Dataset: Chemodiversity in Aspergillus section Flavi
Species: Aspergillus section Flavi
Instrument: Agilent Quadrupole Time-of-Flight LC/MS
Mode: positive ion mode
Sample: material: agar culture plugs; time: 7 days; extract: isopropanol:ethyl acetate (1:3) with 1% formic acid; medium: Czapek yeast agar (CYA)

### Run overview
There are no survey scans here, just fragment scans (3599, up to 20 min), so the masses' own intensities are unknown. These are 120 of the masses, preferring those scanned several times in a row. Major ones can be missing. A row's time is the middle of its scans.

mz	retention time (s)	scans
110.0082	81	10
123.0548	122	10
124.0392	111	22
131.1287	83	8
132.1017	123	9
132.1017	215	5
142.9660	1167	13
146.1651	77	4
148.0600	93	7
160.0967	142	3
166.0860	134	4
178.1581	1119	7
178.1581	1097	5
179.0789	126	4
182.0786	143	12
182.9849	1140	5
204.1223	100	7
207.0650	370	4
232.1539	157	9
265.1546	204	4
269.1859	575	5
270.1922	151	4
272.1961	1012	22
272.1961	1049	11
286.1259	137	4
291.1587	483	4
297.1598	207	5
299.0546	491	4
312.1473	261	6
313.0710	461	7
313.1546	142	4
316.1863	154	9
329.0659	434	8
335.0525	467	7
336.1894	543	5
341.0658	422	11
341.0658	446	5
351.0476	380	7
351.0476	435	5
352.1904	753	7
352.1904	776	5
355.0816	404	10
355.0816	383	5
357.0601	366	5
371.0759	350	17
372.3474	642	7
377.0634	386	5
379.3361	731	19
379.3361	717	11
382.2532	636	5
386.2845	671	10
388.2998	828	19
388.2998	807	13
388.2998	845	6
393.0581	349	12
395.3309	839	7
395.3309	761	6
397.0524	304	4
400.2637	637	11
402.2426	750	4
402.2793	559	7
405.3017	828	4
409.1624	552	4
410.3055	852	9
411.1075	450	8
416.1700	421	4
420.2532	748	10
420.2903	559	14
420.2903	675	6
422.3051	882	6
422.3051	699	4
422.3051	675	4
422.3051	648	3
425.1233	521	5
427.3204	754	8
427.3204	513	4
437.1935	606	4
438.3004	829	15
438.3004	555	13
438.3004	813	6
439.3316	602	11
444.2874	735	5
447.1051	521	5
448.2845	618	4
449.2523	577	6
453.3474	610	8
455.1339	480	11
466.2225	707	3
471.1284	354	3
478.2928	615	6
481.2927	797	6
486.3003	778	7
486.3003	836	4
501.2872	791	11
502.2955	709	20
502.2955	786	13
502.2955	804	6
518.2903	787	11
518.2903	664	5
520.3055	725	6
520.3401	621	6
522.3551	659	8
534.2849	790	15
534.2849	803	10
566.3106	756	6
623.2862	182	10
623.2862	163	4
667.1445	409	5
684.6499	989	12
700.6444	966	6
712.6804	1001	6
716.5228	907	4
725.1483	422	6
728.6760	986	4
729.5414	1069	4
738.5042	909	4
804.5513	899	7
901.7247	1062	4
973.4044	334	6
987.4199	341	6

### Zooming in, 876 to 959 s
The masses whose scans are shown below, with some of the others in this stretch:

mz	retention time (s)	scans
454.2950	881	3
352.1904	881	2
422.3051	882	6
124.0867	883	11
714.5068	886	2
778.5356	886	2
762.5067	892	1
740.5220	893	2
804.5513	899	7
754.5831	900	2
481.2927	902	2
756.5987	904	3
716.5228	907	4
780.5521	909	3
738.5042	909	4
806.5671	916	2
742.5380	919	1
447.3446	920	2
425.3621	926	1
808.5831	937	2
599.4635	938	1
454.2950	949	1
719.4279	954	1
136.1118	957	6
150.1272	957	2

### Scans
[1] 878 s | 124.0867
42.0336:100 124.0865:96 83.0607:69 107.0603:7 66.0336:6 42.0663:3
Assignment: Composition C6H10N3+; not identified further.
Annotated peaks:
  124.0865 C6H10N3+ (precursor)
  107.0603 C6H7N2+ loss of NH3
  83.0607 C4H7N2+ loss of C2H3N
  66.0336 C4H4N+ loss of C2H6N2
  42.0336 C2H4N+ loss of C4H6N2

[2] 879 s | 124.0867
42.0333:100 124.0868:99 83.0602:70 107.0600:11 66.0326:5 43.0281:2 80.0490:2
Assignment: Composition C6H10N3+; not identified further.
Annotated peaks:
  124.0868 C6H10N3+ (precursor)
  107.0600 C6H7N2+ loss of NH3
  83.0602 C4H7N2+ loss of C2H3N
  42.0333 C2H4N+ loss of C4H6N2

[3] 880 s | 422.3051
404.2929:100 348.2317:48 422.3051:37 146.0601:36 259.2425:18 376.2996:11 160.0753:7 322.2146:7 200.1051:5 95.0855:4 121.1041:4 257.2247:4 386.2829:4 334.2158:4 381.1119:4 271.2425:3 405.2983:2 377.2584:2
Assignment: Composition C28H40NO2+; not identified further.
Annotated peaks:
  422.3051 C28H40NO2+ (precursor)
  404.2929 C28H38NO+ loss of H2O
  376.2996 C27H38N+ loss of CH2O2
  348.2317 C24H30NO+ loss of C4H10O
  322.2146 C22H28NO+
  259.2425 C19H31+
  160.0753 C10H10NO+
  146.0601 C9H8NO+
  95.0855 C7H11+

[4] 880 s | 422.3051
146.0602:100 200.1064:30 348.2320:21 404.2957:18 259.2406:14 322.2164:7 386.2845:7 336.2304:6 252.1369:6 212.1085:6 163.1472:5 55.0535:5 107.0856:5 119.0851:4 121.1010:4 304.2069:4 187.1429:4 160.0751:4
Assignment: Composition C28H40NO2+; not identified further.
Annotated peaks:
  404.2957 C28H38NO+ loss of H2O
  386.2845 C28H36N+ loss of 2 H2O
  348.2320 C24H30NO+ loss of C4H10O
  336.2304 C23H30NO+ loss of C5H10O
  322.2164 C22H28NO+
  259.2406 C19H31+
  252.1369 C17H18NO+
  200.1064 C13H14NO+
  163.1472 C12H19+
  146.0602 C9H8NO+
  121.1010 C9H13+
  119.0851 C9H11+
  107.0856 C8H11+
  55.0535 C4H7+

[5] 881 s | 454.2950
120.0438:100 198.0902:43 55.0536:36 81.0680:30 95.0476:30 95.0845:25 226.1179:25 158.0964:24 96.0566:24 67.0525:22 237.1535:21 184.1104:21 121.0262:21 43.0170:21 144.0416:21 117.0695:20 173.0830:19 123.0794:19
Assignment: Tentative composition C28H40NO4+.
Annotated peaks:
  198.0902 C13H12NO+
  173.0830 C11H11NO+•
  158.0964 C11H12N+
  123.0794 C8H11O+
  120.0438 C7H6NO+
  117.0695 C9H9+
  95.0845 C7H11+
  55.0536 C4H7+
  43.0170 C2H3O+

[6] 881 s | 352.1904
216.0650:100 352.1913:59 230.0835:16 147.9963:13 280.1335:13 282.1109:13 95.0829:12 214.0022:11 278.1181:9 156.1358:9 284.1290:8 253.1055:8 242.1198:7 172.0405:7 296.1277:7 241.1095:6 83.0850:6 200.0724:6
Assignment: Composition C22H26NO3+; not identified further.
Annotated peaks:
  352.1913 C22H26NO3+ (precursor)
  296.1277 C18H18NO3+ loss of C4H8
  282.1109 C17H16NO3+ loss of C5H10
  280.1335 C18H18NO2+ loss of C4H8O
  278.1181 C18H16NO2+ loss of C4H10O
  216.0650 C12H10NO3+
  83.0850 C6H11+

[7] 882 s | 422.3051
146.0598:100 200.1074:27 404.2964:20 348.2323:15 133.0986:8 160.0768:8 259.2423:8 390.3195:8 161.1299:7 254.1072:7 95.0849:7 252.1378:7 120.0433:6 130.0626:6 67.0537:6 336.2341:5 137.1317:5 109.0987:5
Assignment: Composition C28H40NO2+; not identified further.
Annotated peaks:
  348.2323 C24H30NO+ loss of C4H10O
  259.2423 C19H31+
  252.1378 C17H18NO+
  200.1074 C13H14NO+
  146.0598 C9H8NO+
  137.1317 C10H17+
  120.0433 C7H6NO+
  95.0849 C7H11+
  67.0537 C5H7+

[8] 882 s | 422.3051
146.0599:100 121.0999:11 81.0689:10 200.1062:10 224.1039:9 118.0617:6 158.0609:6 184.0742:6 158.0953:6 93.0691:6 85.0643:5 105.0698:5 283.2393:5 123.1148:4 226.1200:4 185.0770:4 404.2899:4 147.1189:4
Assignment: Composition C28H40NO2+; not identified further.
Annotated peaks:
  200.1062 C13H14NO+
  158.0953 C11H12N+
  146.0599 C9H8NO+
  105.0698 C8H9+
  93.0691 C7H9+
  85.0643 C5H9O+
  81.0689 C6H9+

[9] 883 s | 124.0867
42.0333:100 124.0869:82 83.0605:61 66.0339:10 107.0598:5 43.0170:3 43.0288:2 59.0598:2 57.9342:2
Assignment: Composition C6H10N3+; not identified further.
Annotated peaks:
  124.0869 C6H10N3+ (precursor)
  107.0598 C6H7N2+ loss of NH3
  83.0605 C4H7N2+ loss of C2H3N
  66.0339 C4H4N+ loss of C2H6N2
  42.0333 C2H4N+ loss of C4H6N2

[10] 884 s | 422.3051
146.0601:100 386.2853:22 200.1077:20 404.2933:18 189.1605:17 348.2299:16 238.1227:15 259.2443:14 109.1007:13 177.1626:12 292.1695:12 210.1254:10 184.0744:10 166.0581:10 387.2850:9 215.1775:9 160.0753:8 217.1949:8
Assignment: C28H40NO2+; most likely C28H39NO2 as [M+H]+. No structure assigned.
Annotated peaks:
  404.2933 C28H38NO+ loss of H2O
  292.1695 C20H22NO+
  238.1227 C16H16NO+
  217.1949 C16H25+
  177.1626 C13H21+
  160.0753 C10H10NO+
  146.0601 C9H8NO+
  109.1007 C8H13+

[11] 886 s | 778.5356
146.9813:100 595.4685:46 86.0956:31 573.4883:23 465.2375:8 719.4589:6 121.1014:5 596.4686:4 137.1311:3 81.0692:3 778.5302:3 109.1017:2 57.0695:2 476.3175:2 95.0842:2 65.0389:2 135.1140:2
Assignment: C42H78NNaO8P+; most likely C42H78NO8P as [M+Na]+. No structure assigned. Likely class: Glycerophospholipids.
Annotated peaks:
  778.5302 C42H78NNaO8P+ (precursor)
  719.4589 C39H69NaO8P+ loss of C3H9N
  573.4883 C37H65O4+
  465.2375 C23H39NaO6P+
  146.9813 C2H5NaO4P+
  121.1014 C9H13+
  86.0956 C5H12N+

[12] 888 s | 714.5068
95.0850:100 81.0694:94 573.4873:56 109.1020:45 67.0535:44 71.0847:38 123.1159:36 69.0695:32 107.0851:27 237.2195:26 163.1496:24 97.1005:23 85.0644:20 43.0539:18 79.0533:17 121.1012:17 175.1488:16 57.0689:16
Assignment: phosphatidylethanolamine; PE 34:3; C39H72NO8P; [M+H]+.
Annotated peaks:
  573.4873 C37H65O4+
  123.1159 C9H15+
  121.1012 C9H13+
  109.1020 C8H13+
  107.0851 C8H11+
  97.1005 C7H13+
  95.0850 C7H11+
  85.0644 C5H9O+
  81.0694 C6H9+
  79.0533 C6H7+
  71.0847 C5H11+
  69.0695 C5H9+
  67.0535 C5H7+
  57.0689 C4H9+
  43.0539 C3H7+

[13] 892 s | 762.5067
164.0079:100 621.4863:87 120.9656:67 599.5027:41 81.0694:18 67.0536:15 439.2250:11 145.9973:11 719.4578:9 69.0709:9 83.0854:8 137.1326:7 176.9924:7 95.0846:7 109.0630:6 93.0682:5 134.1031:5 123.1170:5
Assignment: C41H74NNaO8P+; most likely C41H74NO8P as [M+Na]+. No structure assigned. Likely class: Glycerophospholipids.
Annotated peaks:
  719.4578 C39H69NaO8P+ loss of C2H5N
  599.5027 C39H67O4+
  439.2250 C23H36O6P+
  176.9924 C3H7NaO5P+
  164.0079 C2H8NNaO4P+
  145.9973 C2H6NNaO3P+
  137.1326 C10H17+
  123.1170 C9H15+
  109.0630 C5H10NaO+
  95.0846 C7H11+
  83.0854 C6H11+
  81.0694 C6H9+
  67.0536 C5H7+

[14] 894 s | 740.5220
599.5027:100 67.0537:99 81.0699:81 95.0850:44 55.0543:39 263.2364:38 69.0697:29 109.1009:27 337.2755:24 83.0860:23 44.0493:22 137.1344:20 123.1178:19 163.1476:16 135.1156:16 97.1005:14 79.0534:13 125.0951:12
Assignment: Elutes with scan 13, and the two masses fit one molecule, C41H74NO8P, as [M+Na]+ there and [M+H]+ here. The ion is then C41H75NO8P+.
Annotated peaks:
  599.5027 C39H67O4+
  337.2755 C24H35N+•
  263.2364 C18H31O+
  163.1476 C12H19+
  125.0951 C8H13O+
  109.1009 C8H13+
  97.1005 C7H13+
  95.0850 C7H11+
  83.0860 C6H11+
  81.0699 C6H9+
  79.0534 C6H7+
  69.0697 C5H9+
  67.0537 C5H7+
  55.0543 C4H7+
  44.0493 C2H6N+

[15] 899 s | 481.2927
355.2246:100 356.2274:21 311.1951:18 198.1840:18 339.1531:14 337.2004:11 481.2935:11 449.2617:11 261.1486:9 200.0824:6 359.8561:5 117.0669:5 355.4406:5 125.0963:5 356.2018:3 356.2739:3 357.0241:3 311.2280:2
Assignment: C28H42NaO5+; most likely C28H42O5 as [M+Na]+. No structure assigned. A better scan would help confirm this.
Annotated peaks:
  481.2935 C28H42NaO5+ (precursor)
  337.2004 C19H29O5+
  261.1486 C16H21O3+
  125.0963 C8H13O+
Chance of each structure for C28H42O5 [M+Na]+:
  Chaxine B, CC(C)C(C)C=CC(C)C1CCC2C(=CC(=O)OC3(C)CCC(O)CC3=O)C(=O)CCC21C 0.29
  not listed 0.71

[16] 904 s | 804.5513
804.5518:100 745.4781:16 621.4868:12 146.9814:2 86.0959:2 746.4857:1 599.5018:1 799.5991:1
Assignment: C44H80NNaO8P+; most likely C44H80NO8P as [M+Na]+. No structure assigned. Likely class: Glycerophospholipids.
Annotated peaks:
  804.5518 C44H80NNaO8P+ (precursor)
  745.4781 C41H71NaO8P+ loss of C3H9N
  146.9814 C2H5NaO4P+
  86.0959 C5H12N+

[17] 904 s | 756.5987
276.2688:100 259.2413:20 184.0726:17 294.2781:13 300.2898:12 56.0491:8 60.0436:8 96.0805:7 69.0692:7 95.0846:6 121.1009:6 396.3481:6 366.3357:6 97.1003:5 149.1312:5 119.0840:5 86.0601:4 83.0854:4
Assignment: C43H82NO9+; most likely C43H81NO9 as [M+H]+. No structure assigned. Likely class: Sphingolipids.
Annotated peaks:
  396.3481 C24H46NO3+
  366.3357 C23H44NO2+
  300.2898 C18H38NO2+
  294.2781 C19H36NO+
  276.2688 C19H34N+
  259.2413 C19H31+
  149.1312 C11H17+
  121.1009 C9H13+
  97.1003 C7H13+
  96.0805 C6H10N+
  95.0846 C7H11+
  86.0601 C4H8NO+
  83.0854 C6H11+
  69.0692 C5H9+
  60.0436 C2H6NO+
  56.0491 C3H6N+

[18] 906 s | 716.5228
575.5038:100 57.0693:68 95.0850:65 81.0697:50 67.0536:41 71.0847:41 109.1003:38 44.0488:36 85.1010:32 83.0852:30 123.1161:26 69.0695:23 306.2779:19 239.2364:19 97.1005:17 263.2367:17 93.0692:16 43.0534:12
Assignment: phosphatidylethanolamine; PE 34:2; C39H74NO8P; [M+H]+.
Annotated peaks:
  575.5038 C37H67O4+
  306.2779 C20H36NO+
  263.2367 C18H31O+
  239.2364 C16H31O+
  123.1161 C9H15+
  109.1003 C8H13+
  97.1005 C7H13+
  95.0850 C7H11+
  93.0692 C7H9+
  85.1010 C6H13+
  83.0852 C6H11+
  81.0697 C6H9+
  71.0847 C5H11+
  69.0695 C5H9+
  67.0536 C5H7+
  57.0693 C4H9+
  44.0488 C2H6N+
  43.0534 C3H7+

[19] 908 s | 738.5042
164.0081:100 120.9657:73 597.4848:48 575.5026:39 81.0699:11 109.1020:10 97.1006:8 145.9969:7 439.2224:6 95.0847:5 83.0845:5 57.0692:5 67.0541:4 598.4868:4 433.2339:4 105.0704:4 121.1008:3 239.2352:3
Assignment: Comes out with scan 18, and the two masses fit one molecule, C39H74NO8P, as [M+H]+ there and [M+Na]+ here. That would make the ion C39H74NNaO8P+.
Annotated peaks:
  575.5026 C37H67O4+
  439.2224 C21H37NaO6P+
  164.0081 C2H8NNaO4P+
  145.9969 C2H6NNaO3P+
  97.1006 C7H13+
  95.0847 C7H11+
  83.0845 C6H11+
  81.0699 C6H9+
  67.0541 C5H7+
  57.0692 C4H9+

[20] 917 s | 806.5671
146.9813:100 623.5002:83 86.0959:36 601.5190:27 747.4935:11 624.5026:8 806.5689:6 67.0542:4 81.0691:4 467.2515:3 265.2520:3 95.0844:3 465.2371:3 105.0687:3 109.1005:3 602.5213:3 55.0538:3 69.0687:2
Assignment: Tentative composition C44H82NNaO8P+. Likely class: Glycerophospholipids.
Annotated peaks:
  806.5689 C44H82NNaO8P+ (precursor)
  747.4935 C41H73NaO8P+ loss of C3H9N
  601.5190 C39H69O4+
  146.9813 C2H5NaO4P+
  86.0959 C5H12N+
  67.0542 C5H7+

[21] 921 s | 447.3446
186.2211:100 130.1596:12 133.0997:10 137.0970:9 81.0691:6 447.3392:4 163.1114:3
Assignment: Composition C26H48NaO4+; not identified further. This ion alone may not settle the call. Much of the strong signal is not assigned to this ion.

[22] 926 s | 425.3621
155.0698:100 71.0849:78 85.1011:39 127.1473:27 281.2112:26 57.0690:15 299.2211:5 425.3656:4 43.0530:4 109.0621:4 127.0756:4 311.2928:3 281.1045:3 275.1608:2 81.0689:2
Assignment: Level 2: DINCH | C26H48O4 | [M+H]+ | CC(C)CCCCCCOC(=O)C1CCCCC1C(=O)OCCCCCCC(C)C.
Annotated peaks:
  425.3656 C26H49O4+ (precursor)
  281.2112 C17H29O3+ from *C(=O)C1CCCCC1C(=O)OCCCCCCC(C)C
  155.0698 C8H11O3+
  127.1473 C9H19+ from *CCCCCCC(C)C
  127.0756 C7H11O2+
  85.1011 C6H13+ from *CCCC(C)C
  81.0689 C6H9+
  71.0849 C5H11+ from *CCC(C)C
  57.0690 C4H9+ from *CC(C)C

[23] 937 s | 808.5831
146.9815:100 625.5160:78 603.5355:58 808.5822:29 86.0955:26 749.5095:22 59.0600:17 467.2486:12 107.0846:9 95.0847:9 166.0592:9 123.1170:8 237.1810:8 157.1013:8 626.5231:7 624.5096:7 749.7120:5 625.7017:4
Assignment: Tentative composition C44H84NNaO8P+. Likely class: Glycerophospholipids.
Annotated peaks:
  808.5822 C44H84NNaO8P+ (precursor)
  749.5095 C41H75NaO8P+ loss of C3H9N
  626.5231 C35H74NNaO4P+
  157.1013 C12H13+
  146.9815 C2H5NaO4P+
  123.1170 C9H15+
  107.0846 C8H11+
  95.0847 C7H11+
  86.0955 C5H12N+

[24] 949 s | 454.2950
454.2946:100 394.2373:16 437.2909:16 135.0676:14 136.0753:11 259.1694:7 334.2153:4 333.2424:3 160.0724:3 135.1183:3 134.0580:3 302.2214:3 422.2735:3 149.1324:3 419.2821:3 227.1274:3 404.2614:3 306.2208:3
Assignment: Tentative composition C28H40NO4+.
Annotated peaks:
  454.2946 C28H40NO4+ (precursor)
  437.2909 C28H39NO3+•
  419.2821 C28H37NO2+•
  394.2373 C25H32NO3+ loss of C3H8O
  334.2153 C23H28NO+
  333.2424 C21H33O3+
  306.2208 C22H28N+
  259.1694 C17H23O2+
  227.1274 C12H19O4+
  149.1324 C11H17+
  136.0753 C8H10NO+
  135.0676 C8H9NO+•

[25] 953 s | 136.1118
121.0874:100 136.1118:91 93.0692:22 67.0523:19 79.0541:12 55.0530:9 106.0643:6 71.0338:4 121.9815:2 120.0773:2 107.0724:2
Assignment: Composition C9H14N+; not identified further. A better scan would help confirm this.

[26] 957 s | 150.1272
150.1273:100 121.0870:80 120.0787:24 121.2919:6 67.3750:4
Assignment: Composition C10H16N+; not identified further. A better scan would help confirm this. Much of the strong signal is not assigned to this ion.

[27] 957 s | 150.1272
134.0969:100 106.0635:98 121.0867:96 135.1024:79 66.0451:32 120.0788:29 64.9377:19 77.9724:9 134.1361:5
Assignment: Composition C10H16N+; not identified further. A better scan would help confirm this. Much of the strong signal is not assigned to this ion.

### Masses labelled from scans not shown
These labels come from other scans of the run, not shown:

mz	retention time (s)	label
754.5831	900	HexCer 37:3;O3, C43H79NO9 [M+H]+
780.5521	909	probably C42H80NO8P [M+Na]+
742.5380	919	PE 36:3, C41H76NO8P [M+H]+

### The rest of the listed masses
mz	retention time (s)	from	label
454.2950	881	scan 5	tentatively C28H40NO4+
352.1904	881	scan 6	C22H26NO3+
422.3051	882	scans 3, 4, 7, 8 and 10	probably C28H39NO2 [M+H]+
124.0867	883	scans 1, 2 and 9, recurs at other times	C6H10N3+ (perhaps background, or a peak's tail)
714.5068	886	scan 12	PE 34:3, C39H72NO8P [M+H]+
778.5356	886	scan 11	probably C42H78NO8P [M+Na]+
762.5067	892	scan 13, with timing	probably [M+Na]+ of the molecule that gives 740.5220 (C41H74NO8P)
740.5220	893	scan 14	probably C41H74NO8P [M+H]+
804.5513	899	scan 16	probably C44H80NO8P [M+Na]+
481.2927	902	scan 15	probably C28H42O5 [M+Na]+
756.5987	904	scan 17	probably C43H81NO9 [M+H]+
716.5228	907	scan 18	PE 34:2, C39H74NO8P [M+H]+
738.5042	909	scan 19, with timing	probably [M+Na]+ of the molecule that gives 716.5228 (PE 34:2)
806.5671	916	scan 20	tentatively C44H82NNaO8P+
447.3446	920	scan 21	probably C26H48NaO4+ (the spectrum may be mixed)
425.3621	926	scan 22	putatively DINCH, C26H48O4 [M+H]+, usually a lab contaminant
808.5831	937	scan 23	tentatively C44H84NNaO8P+
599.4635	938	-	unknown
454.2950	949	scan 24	tentatively C28H40NO4+
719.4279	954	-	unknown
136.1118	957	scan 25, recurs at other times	probably C9H14N+ (perhaps background, or a peak's tail)
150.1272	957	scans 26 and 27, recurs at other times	probably C10H16N+ (the spectrum may be mixed) (perhaps background, or a peak's tail)

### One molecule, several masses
- At 893 s, 2 masses probably come from one molecule, C41H74NO8P: 740.5220 [M+H]+ and 762.5067 [M+Na]+.
- At 907 s, 2 masses probably come from one molecule, PE 34:2 (C39H74NO8P): 716.5228 [M+H]+ and 738.5042 [M+Na]+.